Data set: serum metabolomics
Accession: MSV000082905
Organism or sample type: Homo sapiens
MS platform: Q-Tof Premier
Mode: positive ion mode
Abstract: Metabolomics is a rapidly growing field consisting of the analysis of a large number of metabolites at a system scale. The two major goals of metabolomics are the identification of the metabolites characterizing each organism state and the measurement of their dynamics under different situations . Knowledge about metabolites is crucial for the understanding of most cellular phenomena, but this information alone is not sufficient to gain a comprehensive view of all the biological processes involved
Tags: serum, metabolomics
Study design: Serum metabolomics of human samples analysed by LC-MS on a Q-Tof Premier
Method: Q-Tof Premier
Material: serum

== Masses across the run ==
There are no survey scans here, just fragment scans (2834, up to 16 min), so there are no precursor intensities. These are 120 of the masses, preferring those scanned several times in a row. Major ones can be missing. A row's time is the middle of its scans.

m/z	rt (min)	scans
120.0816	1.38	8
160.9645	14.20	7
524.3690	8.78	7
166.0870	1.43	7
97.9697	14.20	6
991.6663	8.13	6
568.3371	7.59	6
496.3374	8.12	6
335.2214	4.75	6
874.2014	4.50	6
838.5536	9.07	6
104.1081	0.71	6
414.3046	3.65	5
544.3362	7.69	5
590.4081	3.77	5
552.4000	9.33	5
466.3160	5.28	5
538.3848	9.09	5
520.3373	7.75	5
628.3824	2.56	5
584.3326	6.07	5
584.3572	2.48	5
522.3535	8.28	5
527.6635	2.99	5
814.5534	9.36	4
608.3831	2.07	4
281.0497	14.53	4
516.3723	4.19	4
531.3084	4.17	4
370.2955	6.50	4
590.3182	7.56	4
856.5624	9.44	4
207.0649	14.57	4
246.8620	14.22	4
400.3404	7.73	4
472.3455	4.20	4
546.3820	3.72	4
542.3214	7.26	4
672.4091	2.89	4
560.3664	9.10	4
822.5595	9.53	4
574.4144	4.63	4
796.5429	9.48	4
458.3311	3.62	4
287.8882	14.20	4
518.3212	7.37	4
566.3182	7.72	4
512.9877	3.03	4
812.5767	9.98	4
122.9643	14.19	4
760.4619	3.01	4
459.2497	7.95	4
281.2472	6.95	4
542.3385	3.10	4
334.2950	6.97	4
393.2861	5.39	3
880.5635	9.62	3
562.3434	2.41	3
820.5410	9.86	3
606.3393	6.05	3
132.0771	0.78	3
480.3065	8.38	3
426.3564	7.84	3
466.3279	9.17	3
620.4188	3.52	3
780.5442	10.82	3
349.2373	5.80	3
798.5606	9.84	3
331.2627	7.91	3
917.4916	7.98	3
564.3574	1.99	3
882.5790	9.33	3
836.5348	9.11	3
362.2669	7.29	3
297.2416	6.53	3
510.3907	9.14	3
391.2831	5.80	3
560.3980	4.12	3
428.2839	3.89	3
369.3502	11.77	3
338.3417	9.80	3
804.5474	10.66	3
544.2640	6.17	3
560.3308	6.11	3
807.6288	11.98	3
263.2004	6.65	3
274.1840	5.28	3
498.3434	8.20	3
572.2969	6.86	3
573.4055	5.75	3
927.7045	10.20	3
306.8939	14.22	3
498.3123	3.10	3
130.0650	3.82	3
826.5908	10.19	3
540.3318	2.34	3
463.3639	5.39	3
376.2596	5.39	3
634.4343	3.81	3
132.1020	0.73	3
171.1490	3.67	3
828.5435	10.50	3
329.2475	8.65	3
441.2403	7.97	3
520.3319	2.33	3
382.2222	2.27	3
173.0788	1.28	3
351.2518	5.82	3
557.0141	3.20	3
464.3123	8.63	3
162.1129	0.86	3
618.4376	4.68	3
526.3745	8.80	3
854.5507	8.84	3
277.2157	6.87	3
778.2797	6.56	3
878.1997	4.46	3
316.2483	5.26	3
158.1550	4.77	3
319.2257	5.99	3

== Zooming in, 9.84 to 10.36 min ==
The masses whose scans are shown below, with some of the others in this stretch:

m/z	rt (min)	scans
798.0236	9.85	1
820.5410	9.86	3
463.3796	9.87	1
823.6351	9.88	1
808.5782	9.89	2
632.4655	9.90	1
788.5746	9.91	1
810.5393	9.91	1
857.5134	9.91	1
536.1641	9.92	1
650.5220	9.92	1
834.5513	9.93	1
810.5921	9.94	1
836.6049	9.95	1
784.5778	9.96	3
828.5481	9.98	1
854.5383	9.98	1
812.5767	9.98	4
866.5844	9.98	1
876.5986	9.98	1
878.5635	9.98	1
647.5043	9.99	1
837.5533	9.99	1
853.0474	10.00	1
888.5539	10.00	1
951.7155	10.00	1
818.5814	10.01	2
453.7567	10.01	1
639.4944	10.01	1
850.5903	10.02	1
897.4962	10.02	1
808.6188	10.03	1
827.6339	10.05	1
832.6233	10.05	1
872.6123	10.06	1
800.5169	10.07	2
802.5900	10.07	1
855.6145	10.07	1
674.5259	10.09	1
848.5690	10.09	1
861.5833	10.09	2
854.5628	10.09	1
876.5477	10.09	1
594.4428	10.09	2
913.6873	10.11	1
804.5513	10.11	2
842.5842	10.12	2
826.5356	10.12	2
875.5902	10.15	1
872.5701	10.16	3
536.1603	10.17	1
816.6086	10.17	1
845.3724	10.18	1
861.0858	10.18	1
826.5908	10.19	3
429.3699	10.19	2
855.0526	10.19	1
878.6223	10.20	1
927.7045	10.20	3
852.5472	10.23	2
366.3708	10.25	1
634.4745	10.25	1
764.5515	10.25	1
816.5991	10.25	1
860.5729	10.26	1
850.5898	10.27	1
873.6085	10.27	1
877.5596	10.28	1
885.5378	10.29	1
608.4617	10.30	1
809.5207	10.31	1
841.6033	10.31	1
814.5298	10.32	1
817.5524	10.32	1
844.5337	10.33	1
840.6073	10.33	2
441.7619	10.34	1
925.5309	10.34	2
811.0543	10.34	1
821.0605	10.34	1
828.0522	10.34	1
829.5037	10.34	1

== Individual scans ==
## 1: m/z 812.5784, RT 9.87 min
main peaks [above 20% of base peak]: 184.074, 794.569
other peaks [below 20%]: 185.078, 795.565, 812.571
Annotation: C45H83NO9P+; most likely C45H82NO9P as [M+H]+. No structure assigned. (p = 0.87). Likely class: Glycerophospholipids.
Annotated peaks:
- 794.569 C45H81NO8P+
- 184.074 C5H15NO4P+

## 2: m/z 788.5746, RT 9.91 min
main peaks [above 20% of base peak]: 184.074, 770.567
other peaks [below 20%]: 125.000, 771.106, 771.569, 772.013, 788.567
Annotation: C43H83NO9P+; most likely C43H82NO9P as [M+H]+. No structure assigned. (p = 0.80).
Annotated peaks:
- 770.567 C43H81NO8P+
- 184.074 C5H15NO4P+

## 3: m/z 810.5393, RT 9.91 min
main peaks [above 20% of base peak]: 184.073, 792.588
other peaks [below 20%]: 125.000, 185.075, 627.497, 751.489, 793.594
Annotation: Best ion formula, uncertain: C48H77NO7P+.

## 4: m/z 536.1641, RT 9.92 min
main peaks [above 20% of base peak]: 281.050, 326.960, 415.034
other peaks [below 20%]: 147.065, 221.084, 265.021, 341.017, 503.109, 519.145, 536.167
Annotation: Reads as siloxane background ion. (p = 0.95)

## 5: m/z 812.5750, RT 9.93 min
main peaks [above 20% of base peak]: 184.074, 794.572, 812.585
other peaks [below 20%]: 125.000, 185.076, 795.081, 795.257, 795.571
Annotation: C45H83NO9P+; most likely C45H82NO9P as [M+H]+. No structure assigned. (p = 0.87).
Annotated peaks:
- 812.585 C45H83NO9P+ precursor
- 794.572 C45H81NO8P+
- 184.074 C5H15NO4P+

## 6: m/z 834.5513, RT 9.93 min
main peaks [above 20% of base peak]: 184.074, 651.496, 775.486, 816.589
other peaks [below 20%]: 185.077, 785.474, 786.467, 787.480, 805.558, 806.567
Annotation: Best ion formula, uncertain: C45H82NNaO9P+. (p = 0.77). Likely class: Glycerophospholipids. Another ion of the same compound would help confirm this.
Annotated peaks:
- 775.486 C42H73NaO9P+

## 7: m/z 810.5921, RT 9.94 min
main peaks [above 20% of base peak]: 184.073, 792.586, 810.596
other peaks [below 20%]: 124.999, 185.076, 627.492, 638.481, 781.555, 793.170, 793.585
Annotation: Best ion formula, uncertain: C46H83NO8P+. The selected precursor is its M+2 isotope peak.

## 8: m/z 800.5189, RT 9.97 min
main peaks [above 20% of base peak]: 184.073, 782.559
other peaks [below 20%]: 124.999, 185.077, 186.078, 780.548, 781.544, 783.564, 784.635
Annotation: The ion is C44H76NNaO8P+. A better scan would help confirm this.

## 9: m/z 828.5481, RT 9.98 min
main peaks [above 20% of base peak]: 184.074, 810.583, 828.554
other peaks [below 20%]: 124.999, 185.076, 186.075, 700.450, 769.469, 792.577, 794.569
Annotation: Fragments are those of a phosphatidylcholine. Mass fits PC 40:9, C48H78NO8P, as [M+H]+. Sum composition; the individual chains are not resolved.
Annotated peaks:
- 828.554 C48H79NO8P+ precursor
- 184.074 C5H15NO4P+

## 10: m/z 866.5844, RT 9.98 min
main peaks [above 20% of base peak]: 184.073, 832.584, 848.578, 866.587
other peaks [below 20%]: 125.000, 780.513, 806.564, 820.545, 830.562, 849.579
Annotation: Likely the lipid PC 40:6;O2 (C48H84NO10P, [M+H]+). (p = 0.72).
Annotated peaks:
- 866.587 C48H85NO10P+ precursor
- 848.578 C48H83NO9P+
- 184.073 C5H15NO4P+

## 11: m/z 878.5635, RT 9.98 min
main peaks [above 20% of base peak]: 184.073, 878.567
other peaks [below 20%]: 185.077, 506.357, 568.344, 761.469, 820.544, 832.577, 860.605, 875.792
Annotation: Fragments are those of a phosphatidylcholine. Mass fits PC 44:12, C52H80NO8P, as [M+H]+.
Annotated peaks:
- 878.567 C52H81NO8P+ precursor
- 184.073 C5H15NO4P+

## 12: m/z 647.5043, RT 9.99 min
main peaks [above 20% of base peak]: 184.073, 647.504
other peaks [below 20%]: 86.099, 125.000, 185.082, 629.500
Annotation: C35H72N2O6P+; most likely C35H71N2O6P as [M+H]+. No structure assigned. (p = 1.00). Likely class: Sphingolipids.
Annotated peaks:
- 184.073 C5H15NO4P+

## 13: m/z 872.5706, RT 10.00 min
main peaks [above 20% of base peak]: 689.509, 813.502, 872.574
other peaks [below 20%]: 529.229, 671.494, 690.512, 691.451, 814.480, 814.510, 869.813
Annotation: Likely the lipid PC 40:6;O (C48H84NO9P, [M+Na]+). (p = 0.83).
Annotated peaks:
- 872.574 C48H84NNaO9P+ precursor
- 813.502 C45H75NaO9P+

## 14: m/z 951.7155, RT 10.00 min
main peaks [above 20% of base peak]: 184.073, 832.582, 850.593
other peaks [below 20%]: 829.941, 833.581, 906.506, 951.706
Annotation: Best ion formula, uncertain: C54H100N2O9P+. Much of the strong signal is not assigned to this ion.

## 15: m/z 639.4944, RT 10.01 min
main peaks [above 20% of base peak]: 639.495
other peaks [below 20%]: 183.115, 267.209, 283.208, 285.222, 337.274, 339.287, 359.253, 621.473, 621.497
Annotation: Unknown.

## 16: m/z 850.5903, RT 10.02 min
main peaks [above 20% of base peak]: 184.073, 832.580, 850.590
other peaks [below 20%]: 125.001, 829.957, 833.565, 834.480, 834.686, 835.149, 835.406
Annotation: Best ion formula, uncertain: C48H85NO9P+. Another ion of the same compound would help confirm this.

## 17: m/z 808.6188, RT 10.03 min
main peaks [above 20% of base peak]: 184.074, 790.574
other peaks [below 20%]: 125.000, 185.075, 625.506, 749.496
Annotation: Best ion formula, uncertain: C47H87NO7P+. (p = 0.87). Likely class: Glycerophospholipids.
Annotated peaks:
- 184.074 C5H15NO4P+

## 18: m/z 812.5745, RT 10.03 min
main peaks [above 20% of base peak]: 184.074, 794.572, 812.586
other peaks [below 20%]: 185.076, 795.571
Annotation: C45H83NO9P+; most likely C45H82NO9P as [M+H]+. No structure assigned. (p = 0.87). Likely class: Glycerophospholipids.
Annotated peaks:
- 812.586 C45H83NO9P+ precursor
- 794.572 C45H81NO8P+
- 184.074 C5H15NO4P+

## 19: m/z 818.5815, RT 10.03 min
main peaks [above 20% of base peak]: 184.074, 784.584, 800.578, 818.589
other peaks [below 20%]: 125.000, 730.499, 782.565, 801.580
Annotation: A weak lead: PC 36:2;O2, C44H84NO10P, [M+H]+. (p = 0.56).
Annotated peaks:
- 818.589 C44H85NO10P+ precursor
- 800.578 C44H83NO9P+
- 730.499 C39H73NO9P+
- 184.074 C5H15NO4P+

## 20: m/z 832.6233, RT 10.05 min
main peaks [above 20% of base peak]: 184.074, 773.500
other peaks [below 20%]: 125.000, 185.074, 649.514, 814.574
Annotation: Formula only (level 4): ion C49H87NO7P+; adduct uncertain.
Annotated peaks:
- 184.074 C5H15NO4P+

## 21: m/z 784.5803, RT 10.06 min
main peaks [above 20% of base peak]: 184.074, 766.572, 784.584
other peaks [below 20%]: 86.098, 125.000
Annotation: C44H83NO8P+; most likely C44H82NO8P as [M+H]+. No structure assigned. (p = 0.82). Likely class: Glycerophospholipids.
Annotated peaks:
- 784.584 C44H83NO8P+ precursor
- 766.572 C44H81NO7P+
- 184.074 C5H15NO4P+

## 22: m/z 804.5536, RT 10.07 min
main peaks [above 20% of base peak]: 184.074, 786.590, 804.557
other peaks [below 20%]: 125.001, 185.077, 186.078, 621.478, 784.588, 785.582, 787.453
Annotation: Best ion formula, uncertain: C44H80NNaO8P+.

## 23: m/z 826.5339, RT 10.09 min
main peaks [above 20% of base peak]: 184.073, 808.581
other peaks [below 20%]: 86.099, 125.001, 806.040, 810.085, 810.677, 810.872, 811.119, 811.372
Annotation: Best ion formula, uncertain: C46H78NNaO8P+. (p = 0.89) Likely class: Glycerophospholipids. Another ion of the same compound would help confirm this.

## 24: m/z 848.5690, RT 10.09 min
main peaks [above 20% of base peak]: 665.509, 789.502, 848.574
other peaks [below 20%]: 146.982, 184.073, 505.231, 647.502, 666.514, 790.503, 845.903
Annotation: Likely the lipid PC 38:4;O (C46H84NO9P, [M+Na]+). (p = 0.88).
Annotated peaks:
- 848.574 C46H84NNaO9P+ precursor
- 789.502 C43H75NaO9P+

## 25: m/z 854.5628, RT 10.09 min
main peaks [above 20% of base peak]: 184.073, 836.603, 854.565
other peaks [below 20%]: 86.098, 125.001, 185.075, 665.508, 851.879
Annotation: Lipid: PC 42:10 (C50H80NO8P, [M+H]+). Sum composition; the individual chains are not resolved.
Annotated peaks:
- 854.565 C50H81NO8P+ precursor
- 184.073 C5H15NO4P+

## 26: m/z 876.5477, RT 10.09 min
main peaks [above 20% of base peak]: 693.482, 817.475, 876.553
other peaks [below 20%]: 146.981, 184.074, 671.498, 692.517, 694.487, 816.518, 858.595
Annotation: Appears at about the same time as scan 25, and the two masses fit one molecule, C50H80NO8P, as [M+H]+ there and [M+Na]+ here. The ion is then C50H80NNaO8P+.
Annotated peaks:
- 876.553 C50H80NNaO8P+ precursor
- 817.475 C47H71NaO8P+

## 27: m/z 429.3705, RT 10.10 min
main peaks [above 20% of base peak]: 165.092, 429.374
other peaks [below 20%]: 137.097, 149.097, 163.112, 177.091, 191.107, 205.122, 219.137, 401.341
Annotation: C29H49O2+; most likely C29H48O2 as [M+H]+. No structure assigned. (p = 0.72). Likely class: Prenol lipids.
Annotated peaks:
- 429.374 C29H49O2+ precursor
- 401.341 C27H45O2+
- 219.137 C14H19O2+
- 205.122 C13H17O2+
- 191.107 C12H15O2+
- 177.091 C11H13O2+
- 165.092 C10H13O2+
- 163.112 C11H15O+
- 149.097 C10H13O+
- 137.097 C9H13O+

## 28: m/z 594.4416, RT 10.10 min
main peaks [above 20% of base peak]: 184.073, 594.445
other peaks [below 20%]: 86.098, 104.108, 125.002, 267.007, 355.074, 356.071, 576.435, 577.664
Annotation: Mass differences fit H2O to 576.435. Low-mass fragments fit 104.108 C5H14NO+, 86.098 C5H12N+. Commonly read as 104.108 (choline), though other structures fit.

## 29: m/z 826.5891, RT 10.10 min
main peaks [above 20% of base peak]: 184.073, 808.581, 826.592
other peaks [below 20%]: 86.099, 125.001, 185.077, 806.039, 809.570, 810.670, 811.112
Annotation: Likely the lipid PC 38:4;O (C46H84NO9P, [M+H]+). Another ion of the same compound would help confirm this. (p = 0.76).
Annotated peaks:
- 826.592 C46H85NO9P+ precursor
- 809.570 C46H82O9P+
- 184.073 C5H15NO4P+
- 125.001 C2H6O4P+

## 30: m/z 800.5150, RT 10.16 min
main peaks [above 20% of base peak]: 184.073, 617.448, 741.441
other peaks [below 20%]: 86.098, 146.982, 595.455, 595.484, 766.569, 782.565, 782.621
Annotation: The ion is C44H76NNaO8P+. (p = 0.98) Likely class: Glycerophospholipids.

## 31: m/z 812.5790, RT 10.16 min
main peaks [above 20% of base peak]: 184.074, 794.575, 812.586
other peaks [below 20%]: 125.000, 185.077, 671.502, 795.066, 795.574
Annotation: C45H83NO9P+; most likely C45H82NO9P as [M+H]+. No structure assigned. (p = 0.87). Likely class: Glycerophospholipids.
Annotated peaks:
- 812.586 C45H83NO9P+ precursor
- 794.575 C45H81NO8P+
- 671.502 C38H72O7P+
- 184.074 C5H15NO4P+

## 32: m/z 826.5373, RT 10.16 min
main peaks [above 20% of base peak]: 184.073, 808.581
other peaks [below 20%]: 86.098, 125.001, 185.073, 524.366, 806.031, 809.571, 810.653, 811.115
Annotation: Best ion formula, uncertain: C46H78NNaO8P+. Another ion of the same compound would help confirm this.

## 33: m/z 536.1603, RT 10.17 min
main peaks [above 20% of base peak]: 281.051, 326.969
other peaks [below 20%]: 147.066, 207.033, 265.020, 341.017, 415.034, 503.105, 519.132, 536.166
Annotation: Reads as siloxane background ion. (p = 0.95)

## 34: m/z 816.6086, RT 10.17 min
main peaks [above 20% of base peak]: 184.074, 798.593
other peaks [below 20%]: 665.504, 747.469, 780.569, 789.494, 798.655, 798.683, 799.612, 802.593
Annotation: Best ion formula, uncertain: C45H87NO9P+.

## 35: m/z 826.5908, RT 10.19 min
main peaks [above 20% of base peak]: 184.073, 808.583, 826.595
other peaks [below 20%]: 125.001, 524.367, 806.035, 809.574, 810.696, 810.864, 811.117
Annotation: Likely the lipid PC 38:4;O (C46H84NO9P, [M+H]+). Another ion of the same compound would help confirm this. (p = 0.76).
Annotated peaks:
- 826.595 C46H85NO9P+ precursor
- 809.574 C46H82O9P+
- 808.583 C46H83NO8P+
- 184.073 C5H15NO4P+
- 125.001 C2H6O4P+

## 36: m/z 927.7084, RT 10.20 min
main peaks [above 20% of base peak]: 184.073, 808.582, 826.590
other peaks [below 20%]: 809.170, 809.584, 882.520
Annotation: Best ion formula, uncertain: C52H100N2O9P+. A better scan would help confirm this. Much of the strong signal is not assigned to this ion.

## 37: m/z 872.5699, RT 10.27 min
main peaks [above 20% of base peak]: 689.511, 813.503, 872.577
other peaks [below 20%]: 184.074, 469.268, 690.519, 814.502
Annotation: Likely the lipid PC 40:6;O (C48H84NO9P, [M+Na]+). (p = 0.83).
Annotated peaks:
- 872.577 C48H84NNaO9P+ precursor
- 813.503 C45H75NaO9P+

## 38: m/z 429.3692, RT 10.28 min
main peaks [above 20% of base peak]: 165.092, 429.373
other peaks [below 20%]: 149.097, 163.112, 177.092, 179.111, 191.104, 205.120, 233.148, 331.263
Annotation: The ion is C29H49O2+. A better scan would help confirm this. (p = 0.95).
Annotated peaks:
- 429.373 C29H49O2+ precursor
- 331.263 C22H35O2+
- 177.092 C11H13O2+
- 165.092 C10H13O2+
- 163.112 C11H15O+
- 149.097 C10H13O+

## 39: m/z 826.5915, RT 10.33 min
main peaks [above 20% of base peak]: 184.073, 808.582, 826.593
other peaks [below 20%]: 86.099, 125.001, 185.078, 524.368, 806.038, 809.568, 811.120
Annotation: Likely the lipid PC 38:4;O (C46H84NO9P, [M+H]+). Another ion of the same compound would help confirm this. (p = 0.75).
Annotated peaks:
- 826.593 C46H85NO9P+ precursor
- 809.568 C46H82O9P+
- 808.582 C46H83NO8P+
- 184.073 C5H15NO4P+
- 125.001 C2H6O4P+

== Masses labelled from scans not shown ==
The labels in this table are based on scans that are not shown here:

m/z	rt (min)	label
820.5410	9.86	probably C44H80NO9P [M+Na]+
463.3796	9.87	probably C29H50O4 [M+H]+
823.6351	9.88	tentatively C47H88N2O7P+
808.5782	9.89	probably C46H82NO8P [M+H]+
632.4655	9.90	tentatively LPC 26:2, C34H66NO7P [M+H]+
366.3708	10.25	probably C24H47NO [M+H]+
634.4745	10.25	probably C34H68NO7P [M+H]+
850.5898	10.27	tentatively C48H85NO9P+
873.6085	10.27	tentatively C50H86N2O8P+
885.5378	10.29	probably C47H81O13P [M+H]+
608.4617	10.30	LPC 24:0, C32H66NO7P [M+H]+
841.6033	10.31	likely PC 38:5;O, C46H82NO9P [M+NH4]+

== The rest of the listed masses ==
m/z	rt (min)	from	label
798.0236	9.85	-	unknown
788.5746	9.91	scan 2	probably C43H82NO9P [M+H]+
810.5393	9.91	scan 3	tentatively C48H77NO7P+
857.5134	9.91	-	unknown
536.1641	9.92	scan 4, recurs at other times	probably a siloxane background ion (perhaps background, or a peak's tail)
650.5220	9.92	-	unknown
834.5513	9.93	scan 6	tentatively C45H82NNaO9P+
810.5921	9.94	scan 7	perhaps an isotope peak of C46H83NO8P+
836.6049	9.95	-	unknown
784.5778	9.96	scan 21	probably C44H82NO8P [M+H]+
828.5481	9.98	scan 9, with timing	PC 40:9, C48H78NO8P [M+H]+, though it may just be [M+2Na-H]+ of the molecule that gives 784.5778 (C44H82NO8P)
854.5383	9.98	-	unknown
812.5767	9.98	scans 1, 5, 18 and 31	probably C45H82NO9P [M+H]+
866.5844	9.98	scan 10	likely PC 40:6;O2, C48H84NO10P [M+H]+
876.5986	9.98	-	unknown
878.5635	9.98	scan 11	PC 44:12, C52H80NO8P [M+H]+
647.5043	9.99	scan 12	probably C35H71N2O6P [M+H]+
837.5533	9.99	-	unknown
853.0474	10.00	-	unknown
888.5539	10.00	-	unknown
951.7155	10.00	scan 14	tentatively C54H100N2O9P+ (the spectrum may be mixed)
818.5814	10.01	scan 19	tentatively PC 36:2;O2, C44H84NO10P [M+H]+
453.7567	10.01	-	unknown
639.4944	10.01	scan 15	unknown
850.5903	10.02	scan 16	tentatively C48H85NO9P+
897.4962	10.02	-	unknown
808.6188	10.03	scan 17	tentatively C47H87NO7P+
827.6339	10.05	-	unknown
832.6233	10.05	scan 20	C49H87NO7P+
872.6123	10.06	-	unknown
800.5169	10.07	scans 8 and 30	probably C44H76NNaO8P+
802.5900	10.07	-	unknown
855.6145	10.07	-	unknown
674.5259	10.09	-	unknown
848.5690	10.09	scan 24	likely PC 38:4;O, C46H84NO9P [M+Na]+
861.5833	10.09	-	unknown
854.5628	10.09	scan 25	PC 42:10, C50H80NO8P [M+H]+
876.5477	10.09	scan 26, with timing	probably [M+Na]+ of the molecule that gives 854.5628 (PC 42:10)
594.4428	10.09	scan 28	unknown
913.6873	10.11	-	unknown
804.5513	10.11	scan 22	tentatively C44H80NNaO8P+
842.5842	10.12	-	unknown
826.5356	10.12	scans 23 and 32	tentatively C46H78NNaO8P+
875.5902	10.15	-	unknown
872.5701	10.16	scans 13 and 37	likely PC 40:6;O, C48H84NO9P [M+Na]+
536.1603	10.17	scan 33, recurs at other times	probably a siloxane background ion (perhaps background, or a peak's tail)
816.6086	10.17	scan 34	tentatively C45H87NO9P+
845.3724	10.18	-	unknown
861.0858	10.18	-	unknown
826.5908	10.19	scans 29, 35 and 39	likely PC 38:4;O, C46H84NO9P [M+H]+
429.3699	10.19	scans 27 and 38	probably C29H48O2 [M+H]+
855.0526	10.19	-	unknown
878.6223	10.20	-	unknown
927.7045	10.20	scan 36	tentatively C52H100N2O9P+ (the spectrum may be mixed)
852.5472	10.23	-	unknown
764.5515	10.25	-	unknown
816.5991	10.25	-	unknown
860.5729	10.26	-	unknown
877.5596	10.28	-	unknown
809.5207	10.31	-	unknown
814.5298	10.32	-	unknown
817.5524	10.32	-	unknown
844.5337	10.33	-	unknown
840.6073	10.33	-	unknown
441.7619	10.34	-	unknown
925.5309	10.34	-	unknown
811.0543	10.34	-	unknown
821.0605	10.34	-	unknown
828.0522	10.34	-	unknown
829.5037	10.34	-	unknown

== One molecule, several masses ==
- At 10.09 min, 2 masses probably come from one molecule, PC 42:10 (C50H80NO8P): 854.5628 [M+H]+ and 876.5477 [M+Na]+.